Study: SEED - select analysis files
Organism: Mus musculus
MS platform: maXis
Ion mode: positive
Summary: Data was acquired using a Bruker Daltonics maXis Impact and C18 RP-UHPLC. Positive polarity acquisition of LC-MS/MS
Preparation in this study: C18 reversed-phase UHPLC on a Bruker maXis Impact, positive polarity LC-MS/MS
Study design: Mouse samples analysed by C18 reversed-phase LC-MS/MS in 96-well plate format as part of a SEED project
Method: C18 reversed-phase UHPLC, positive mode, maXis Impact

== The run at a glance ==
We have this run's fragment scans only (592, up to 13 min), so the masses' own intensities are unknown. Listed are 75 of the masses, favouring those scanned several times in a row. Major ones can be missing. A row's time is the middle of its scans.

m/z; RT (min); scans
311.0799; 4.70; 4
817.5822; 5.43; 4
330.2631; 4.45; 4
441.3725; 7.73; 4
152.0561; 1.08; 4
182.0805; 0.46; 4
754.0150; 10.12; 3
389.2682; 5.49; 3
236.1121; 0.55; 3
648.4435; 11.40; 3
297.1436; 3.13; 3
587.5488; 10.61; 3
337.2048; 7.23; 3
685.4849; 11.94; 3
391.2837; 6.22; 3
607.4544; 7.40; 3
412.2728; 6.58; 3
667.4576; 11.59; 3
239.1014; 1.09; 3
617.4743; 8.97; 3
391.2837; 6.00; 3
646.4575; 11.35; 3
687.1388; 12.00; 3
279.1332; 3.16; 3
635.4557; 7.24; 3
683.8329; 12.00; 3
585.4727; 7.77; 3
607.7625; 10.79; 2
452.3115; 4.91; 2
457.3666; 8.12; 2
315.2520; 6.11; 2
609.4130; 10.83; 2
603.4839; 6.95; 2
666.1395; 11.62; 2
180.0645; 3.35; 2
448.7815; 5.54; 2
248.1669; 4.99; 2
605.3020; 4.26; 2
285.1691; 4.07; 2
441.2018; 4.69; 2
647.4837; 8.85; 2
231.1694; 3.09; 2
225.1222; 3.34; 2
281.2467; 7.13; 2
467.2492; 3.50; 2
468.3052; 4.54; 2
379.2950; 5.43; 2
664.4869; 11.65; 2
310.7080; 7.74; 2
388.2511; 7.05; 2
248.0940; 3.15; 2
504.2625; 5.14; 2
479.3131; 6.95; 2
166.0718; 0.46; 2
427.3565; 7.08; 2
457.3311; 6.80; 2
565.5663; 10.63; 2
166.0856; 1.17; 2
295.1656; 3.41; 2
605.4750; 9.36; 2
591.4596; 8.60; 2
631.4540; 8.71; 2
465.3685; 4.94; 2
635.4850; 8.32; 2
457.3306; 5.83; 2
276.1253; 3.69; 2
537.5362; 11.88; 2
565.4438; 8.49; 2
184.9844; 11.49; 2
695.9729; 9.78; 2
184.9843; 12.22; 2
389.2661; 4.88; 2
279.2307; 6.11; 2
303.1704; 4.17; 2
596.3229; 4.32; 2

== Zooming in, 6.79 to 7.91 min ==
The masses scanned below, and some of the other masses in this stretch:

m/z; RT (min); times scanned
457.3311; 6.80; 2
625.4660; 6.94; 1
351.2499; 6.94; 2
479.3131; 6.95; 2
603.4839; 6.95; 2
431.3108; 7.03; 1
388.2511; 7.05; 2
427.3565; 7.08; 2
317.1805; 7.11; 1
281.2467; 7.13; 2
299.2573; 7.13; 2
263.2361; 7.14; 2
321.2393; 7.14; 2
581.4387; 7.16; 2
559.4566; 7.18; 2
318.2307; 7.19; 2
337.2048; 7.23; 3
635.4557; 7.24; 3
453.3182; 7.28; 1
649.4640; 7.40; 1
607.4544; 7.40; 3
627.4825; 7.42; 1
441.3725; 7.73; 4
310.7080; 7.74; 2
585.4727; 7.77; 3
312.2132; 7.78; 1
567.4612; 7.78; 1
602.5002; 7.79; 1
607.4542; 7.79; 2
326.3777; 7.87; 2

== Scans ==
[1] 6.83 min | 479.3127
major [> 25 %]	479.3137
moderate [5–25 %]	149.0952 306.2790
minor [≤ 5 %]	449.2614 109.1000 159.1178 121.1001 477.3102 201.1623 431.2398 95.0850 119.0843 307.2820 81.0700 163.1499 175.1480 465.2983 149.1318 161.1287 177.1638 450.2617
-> Composition C29H44NaO4+; not identified further. This ion alone may not settle the call. Estimated probability 0.94.
Fragment ions: 201.1623 C15H21+; 177.1638 C13H21+; 175.1480 C13H19+; 149.1318 C11H17+; 149.0952 C10H13O+; 121.1001 C9H13+; 119.0843 C9H11+; 109.1000 C8H13+; 95.0850 C7H11+; 81.0700 C6H9+

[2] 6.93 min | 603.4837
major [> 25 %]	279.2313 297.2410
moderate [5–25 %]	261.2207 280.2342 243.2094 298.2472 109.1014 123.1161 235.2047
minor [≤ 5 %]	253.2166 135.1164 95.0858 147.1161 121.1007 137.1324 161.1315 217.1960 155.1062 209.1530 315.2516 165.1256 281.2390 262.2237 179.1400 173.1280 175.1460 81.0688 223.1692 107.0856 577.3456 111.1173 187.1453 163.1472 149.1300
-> Best ion formula, uncertain: C34H67O8+. Estimated probability 0.77.
Fragment ions: 297.2410 C18H33O3+; 279.2313 C18H31O2+; 261.2207 C18H29O+; 243.2094 C18H27+; 235.2047 C16H27O+; 161.1315 C12H17+; 155.1062 C9H15O2+; 147.1161 C11H15+; 137.1324 C10H17+; 135.1164 C10H15+; 123.1161 C9H15+; 121.1007 C9H13+; 109.1014 C8H13+; 95.0858 C7H11+

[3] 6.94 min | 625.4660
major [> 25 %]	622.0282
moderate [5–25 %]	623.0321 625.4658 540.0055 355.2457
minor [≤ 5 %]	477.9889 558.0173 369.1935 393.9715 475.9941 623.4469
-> Best ion formula, uncertain: C34H66NaO8+. This ion alone may not settle the call. Much of the strong signal is not assigned to this ion.

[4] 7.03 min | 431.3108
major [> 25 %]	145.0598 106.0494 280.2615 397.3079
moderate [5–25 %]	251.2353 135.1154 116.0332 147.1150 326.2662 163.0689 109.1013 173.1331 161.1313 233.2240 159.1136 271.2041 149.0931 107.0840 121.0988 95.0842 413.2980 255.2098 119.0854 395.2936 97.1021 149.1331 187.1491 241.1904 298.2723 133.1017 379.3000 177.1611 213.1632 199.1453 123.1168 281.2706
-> Likely formula C22H42N2O6 ([M+H]+, ion C22H43N2O6+). Estimated probability 0.98.
Fragment ions: 413.2980 C22H41N2O5+; 326.2662 C19H36NO3+; 298.2723 C18H36NO2+; 280.2615 C18H34NO+; 271.2041 C19H27O+; 255.2098 C19H27+; 251.2353 C17H31O+; 241.1904 C13H25N2O2+; 233.2240 C17H29+; 213.1632 C16H21+; 161.1313 C12H17+; 145.0598 C5H9N2O3+; 135.1154 C10H15+; 123.1168 C9H15+; 119.0854 C9H11+; 116.0332 C4H6NO3+; 109.1013 C8H13+; 106.0494 C3H8NO3+; 95.0842 C7H11+

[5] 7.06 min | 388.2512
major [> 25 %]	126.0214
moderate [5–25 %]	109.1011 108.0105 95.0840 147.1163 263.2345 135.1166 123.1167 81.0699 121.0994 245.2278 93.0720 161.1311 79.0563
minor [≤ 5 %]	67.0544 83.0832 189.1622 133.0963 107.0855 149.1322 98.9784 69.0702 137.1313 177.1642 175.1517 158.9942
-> C20H37NO4S, seen as [M+H]+: FA 18:2 amide of taurine.
Fragment ions: 263.2345 C18H31O+; 245.2278 C15H33S+; 189.1622 C14H21+; 161.1311 C12H17+; 149.1322 C11H17+; 147.1163 C11H15+; 137.1313 C10H17+; 135.1166 C10H15+; 126.0214 C2H8NO3S+; 123.1167 C9H15+; 109.1011 C8H13+; 108.0105 C2H6NO2S+; 107.0855 C8H11+; 81.0699 C6H9+

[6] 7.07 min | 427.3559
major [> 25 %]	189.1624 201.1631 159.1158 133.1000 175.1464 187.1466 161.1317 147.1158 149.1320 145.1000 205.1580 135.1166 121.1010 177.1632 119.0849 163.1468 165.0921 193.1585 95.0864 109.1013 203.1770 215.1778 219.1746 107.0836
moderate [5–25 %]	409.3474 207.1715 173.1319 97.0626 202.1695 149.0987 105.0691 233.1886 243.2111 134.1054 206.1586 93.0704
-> Composition C29H47O2+; not identified further. Estimated probability 1.00.
Fragment ions: 233.1886 C16H25O+; 215.1778 C16H23+; 205.1580 C14H21O+; 201.1631 C15H21+; 193.1585 C13H21O+; 189.1624 C14H21+; 187.1466 C14H19+; 177.1632 C13H21+; 175.1464 C13H19+; 173.1319 C13H17+; 163.1468 C12H19+; 161.1317 C12H17+; 159.1158 C12H15+; 149.1320 C11H17+; 147.1158 C11H15+; 145.1000 C11H13+; 135.1166 C10H15+; 133.1000 C10H13+; 121.1010 C9H13+; 119.0849 C9H11+; 109.1013 C8H13+; 105.0691 C8H9+; 93.0704 C7H9+

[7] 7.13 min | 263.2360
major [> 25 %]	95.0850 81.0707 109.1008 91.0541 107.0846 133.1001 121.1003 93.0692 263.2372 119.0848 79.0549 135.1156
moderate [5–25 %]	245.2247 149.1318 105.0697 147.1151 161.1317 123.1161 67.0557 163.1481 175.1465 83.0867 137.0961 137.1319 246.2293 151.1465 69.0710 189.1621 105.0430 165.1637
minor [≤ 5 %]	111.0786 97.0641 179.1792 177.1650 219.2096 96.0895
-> Composition C18H31O+; not identified further. Estimated probability 1.00.
Fragment ions: 263.2372 precursor; 245.2247 C18H29+; 219.2096 C16H27+; 189.1621 C14H21+; 179.1792 C13H23+; 175.1465 C13H19+; 165.1637 C12H21+; 163.1481 C12H19+; 161.1317 C12H17+; 151.1465 C11H19+; 149.1318 C11H17+; 137.1319 C10H17+; 137.0961 C9H13O+; 135.1156 C10H15+; 133.1001 C10H13+; 123.1161 C9H15+; 121.1003 C9H13+; 119.0848 C9H11+; 109.1008 C8H13+; 107.0846 C8H11+; 105.0697 C8H9+; 97.0641 C6H9O+; 95.0850 C7H11+; 93.0692 C7H9+; 91.0541 C7H7+

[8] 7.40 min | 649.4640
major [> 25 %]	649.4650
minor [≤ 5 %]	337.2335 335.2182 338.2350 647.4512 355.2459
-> Best ion formula, uncertain: C36H66NaO8+. This ion alone may not settle the call. Estimated probability 0.76.
Fragment ions: 649.4650 precursor; 355.2459 C20H35O5+; 337.2335 C18H34NaO4+; 335.2182 C18H32NaO4+

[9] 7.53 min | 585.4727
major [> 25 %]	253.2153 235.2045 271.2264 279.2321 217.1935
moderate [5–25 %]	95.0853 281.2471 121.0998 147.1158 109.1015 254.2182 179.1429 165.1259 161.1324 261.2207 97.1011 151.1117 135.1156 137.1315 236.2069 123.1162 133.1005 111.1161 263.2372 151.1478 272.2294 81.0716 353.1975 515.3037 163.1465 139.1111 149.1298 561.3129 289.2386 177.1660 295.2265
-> Ranked ion formulas (unconfirmed): C34H65O7+, score 0.23. By mass alone: 163.1465 C12H19+, 161.1324 C12H17+, 151.1478 C11H19+, 151.1117 C10H15O+, 147.1158 C11H15+, 139.1111 C9H15O+, 137.1315 C10H17+, 135.1156 C10H15+, 133.1005 C10H13+, 123.1162 C9H15+, 121.0998 C9H13+, 111.1161 C8H15+, 109.1015 C8H13+, 97.1011 C7H13+, 95.0853 C7H11+.

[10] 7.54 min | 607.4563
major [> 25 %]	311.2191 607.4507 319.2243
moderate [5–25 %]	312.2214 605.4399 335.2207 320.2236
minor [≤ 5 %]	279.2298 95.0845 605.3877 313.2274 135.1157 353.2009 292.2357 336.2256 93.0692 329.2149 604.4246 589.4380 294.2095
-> Best ion formula, uncertain: C36H63O7+. A better scan would help confirm this. Estimated probability 0.71.
Fragment ions: 607.4507 precursor; 335.2207 C20H31O4+; 319.2243 C20H31O3+; 311.2191 C18H31O4+; 279.2298 C18H31O2+
Structure candidates for C36H62O7 [M+H]+, most likely first: Irpexan, CC(C)=CCCC(C)=CCCC(C)=CCCC(OC1OC(CO)C(O)C(O)C1O)C(C)(O)CCC=C(C)CCC=C(C)C, p=0.14; none of these, p=0.86

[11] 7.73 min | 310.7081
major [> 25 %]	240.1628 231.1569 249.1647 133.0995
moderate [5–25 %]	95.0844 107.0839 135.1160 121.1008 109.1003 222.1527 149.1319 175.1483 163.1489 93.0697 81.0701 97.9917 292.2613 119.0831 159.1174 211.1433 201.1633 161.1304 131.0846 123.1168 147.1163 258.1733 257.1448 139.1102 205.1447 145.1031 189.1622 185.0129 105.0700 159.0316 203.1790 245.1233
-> By mass alone: 109.1003 C8H13+, 105.0700 C8H9+, 95.0844 C7H11+, 93.0697 C7H9+, 81.0701 C6H9+.

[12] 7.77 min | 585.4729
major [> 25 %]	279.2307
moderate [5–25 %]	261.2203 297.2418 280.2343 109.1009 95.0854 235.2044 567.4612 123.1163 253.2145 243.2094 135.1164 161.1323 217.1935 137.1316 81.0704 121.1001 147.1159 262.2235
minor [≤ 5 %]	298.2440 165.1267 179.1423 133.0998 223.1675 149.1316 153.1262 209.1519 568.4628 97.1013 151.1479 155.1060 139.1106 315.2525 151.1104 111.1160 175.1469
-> Best ion formula, uncertain: C34H65O7+.
Fragment ions: 567.4612 C34H63O6+; 297.2418 C18H33O3+; 279.2307 C18H31O2+; 261.2203 C18H29O+; 253.2145 C16H29O2+; 243.2094 C18H27+; 235.2044 C16H27O+; 217.1935 C16H25+; 179.1423 C12H19O+; 165.1267 C11H17O+; 161.1323 C12H17+; 147.1159 C11H15+; 137.1316 C10H17+; 135.1164 C10H15+; 123.1163 C9H15+; 121.1001 C9H13+; 109.1009 C8H13+; 95.0854 C7H11+; 81.0704 C6H9+

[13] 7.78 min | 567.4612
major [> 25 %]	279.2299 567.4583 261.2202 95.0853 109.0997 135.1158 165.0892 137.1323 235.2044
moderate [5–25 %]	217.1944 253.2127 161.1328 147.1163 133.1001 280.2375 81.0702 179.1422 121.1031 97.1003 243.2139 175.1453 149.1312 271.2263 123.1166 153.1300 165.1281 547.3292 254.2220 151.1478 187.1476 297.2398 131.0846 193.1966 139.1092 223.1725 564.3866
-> Best ion formula, uncertain: C34H63O6+. Estimated probability 0.52.
Fragment ions: 567.4583 precursor; 297.2398 C18H33O3+; 279.2299 C18H31O2+; 271.2263 C16H31O3+; 261.2202 C18H29O+; 235.2044 C16H27O+; 217.1944 C16H25+; 187.1476 C14H19+; 179.1422 C12H19O+; 151.1478 C11H19+; 149.1312 C11H17+; 147.1163 C11H15+; 137.1323 C10H17+; 135.1158 C10H15+; 133.1001 C10H13+; 131.0846 C10H11+; 123.1166 C9H15+; 109.0997 C8H13+; 97.1003 C7H13+; 95.0853 C7H11+; 81.0702 C6H9+

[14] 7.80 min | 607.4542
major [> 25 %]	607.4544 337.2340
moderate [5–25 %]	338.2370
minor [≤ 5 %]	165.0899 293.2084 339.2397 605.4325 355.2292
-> Best ion formula, uncertain: C34H64NaO7+.
Fragment ions: 607.4544 precursor; 165.0899 C10H13O2+

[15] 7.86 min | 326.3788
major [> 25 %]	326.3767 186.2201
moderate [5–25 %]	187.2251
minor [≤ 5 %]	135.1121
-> [M]+ of C22H48N; a weak lead is Didecyl-dimethylammonium, CCCCCCCCCC[N+](C)(C)CCCCCCCCCC or something close to it. A better scan would help confirm this. Estimated probability 0.61.
Fragment ions: 326.3767 precursor; 186.2201 C12H28N+

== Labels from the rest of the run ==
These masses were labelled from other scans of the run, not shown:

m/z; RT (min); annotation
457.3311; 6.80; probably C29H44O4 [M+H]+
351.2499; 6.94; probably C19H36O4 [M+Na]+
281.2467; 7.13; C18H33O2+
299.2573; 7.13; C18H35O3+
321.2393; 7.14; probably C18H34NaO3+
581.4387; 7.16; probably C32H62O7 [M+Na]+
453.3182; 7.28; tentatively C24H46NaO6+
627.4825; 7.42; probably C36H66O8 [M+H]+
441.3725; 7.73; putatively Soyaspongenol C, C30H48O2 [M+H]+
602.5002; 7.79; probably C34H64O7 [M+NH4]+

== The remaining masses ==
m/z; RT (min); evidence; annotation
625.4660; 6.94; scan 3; tentatively C34H66NaO8+ (the spectrum may be mixed)
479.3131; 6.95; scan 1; probably C29H44NaO4+
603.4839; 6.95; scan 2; tentatively C34H67O8+
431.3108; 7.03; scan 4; probably C22H42N2O6 [M+H]+
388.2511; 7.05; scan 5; putatively FA 18:2 amide of taurine, C20H37NO4S [M+H]+
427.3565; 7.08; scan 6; C29H47O2+
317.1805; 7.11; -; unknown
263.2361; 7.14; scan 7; C18H31O+
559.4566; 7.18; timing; probably [M+H]+ of the molecule that gives 581.4387 (C32H62O7)
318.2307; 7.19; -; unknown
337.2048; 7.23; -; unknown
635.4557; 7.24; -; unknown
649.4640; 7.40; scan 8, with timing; probably [M+Na]+ of the molecule that gives 627.4825 (C36H66O8)
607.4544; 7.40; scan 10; tentatively C36H63O7+
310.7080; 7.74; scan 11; unknown
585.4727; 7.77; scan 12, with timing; probably [M+H]+ of the molecule that gives 602.5002 (C34H64O7)
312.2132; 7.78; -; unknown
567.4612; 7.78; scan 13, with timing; probably [M+H-H2O]+ of the molecule that gives 602.5002 (C34H64O7)
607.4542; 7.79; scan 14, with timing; probably [M+Na]+ of the molecule that gives 602.5002 (C34H64O7)
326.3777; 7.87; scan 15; tentatively Didecyl-dimethylammonium or an isomer, C22H48N [M]+, usually a lab contaminant

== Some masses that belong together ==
- At 7.16 min, 2 masses probably come from one molecule, C32H62O7: 581.4387 [M+Na]+ and 559.4566 [M+H]+.
- At 7.42 min, 2 masses probably come from one molecule, C36H66O8: 627.4825 [M+H]+ and 649.4640 [M+Na]+.
- At 7.79 min, 4 masses probably come from one molecule, C34H64O7: 602.5002 [M+NH4]+, 585.4727 [M+H]+, 607.4542 [M+Na]+ and 567.4612 [M+H-H2O]+.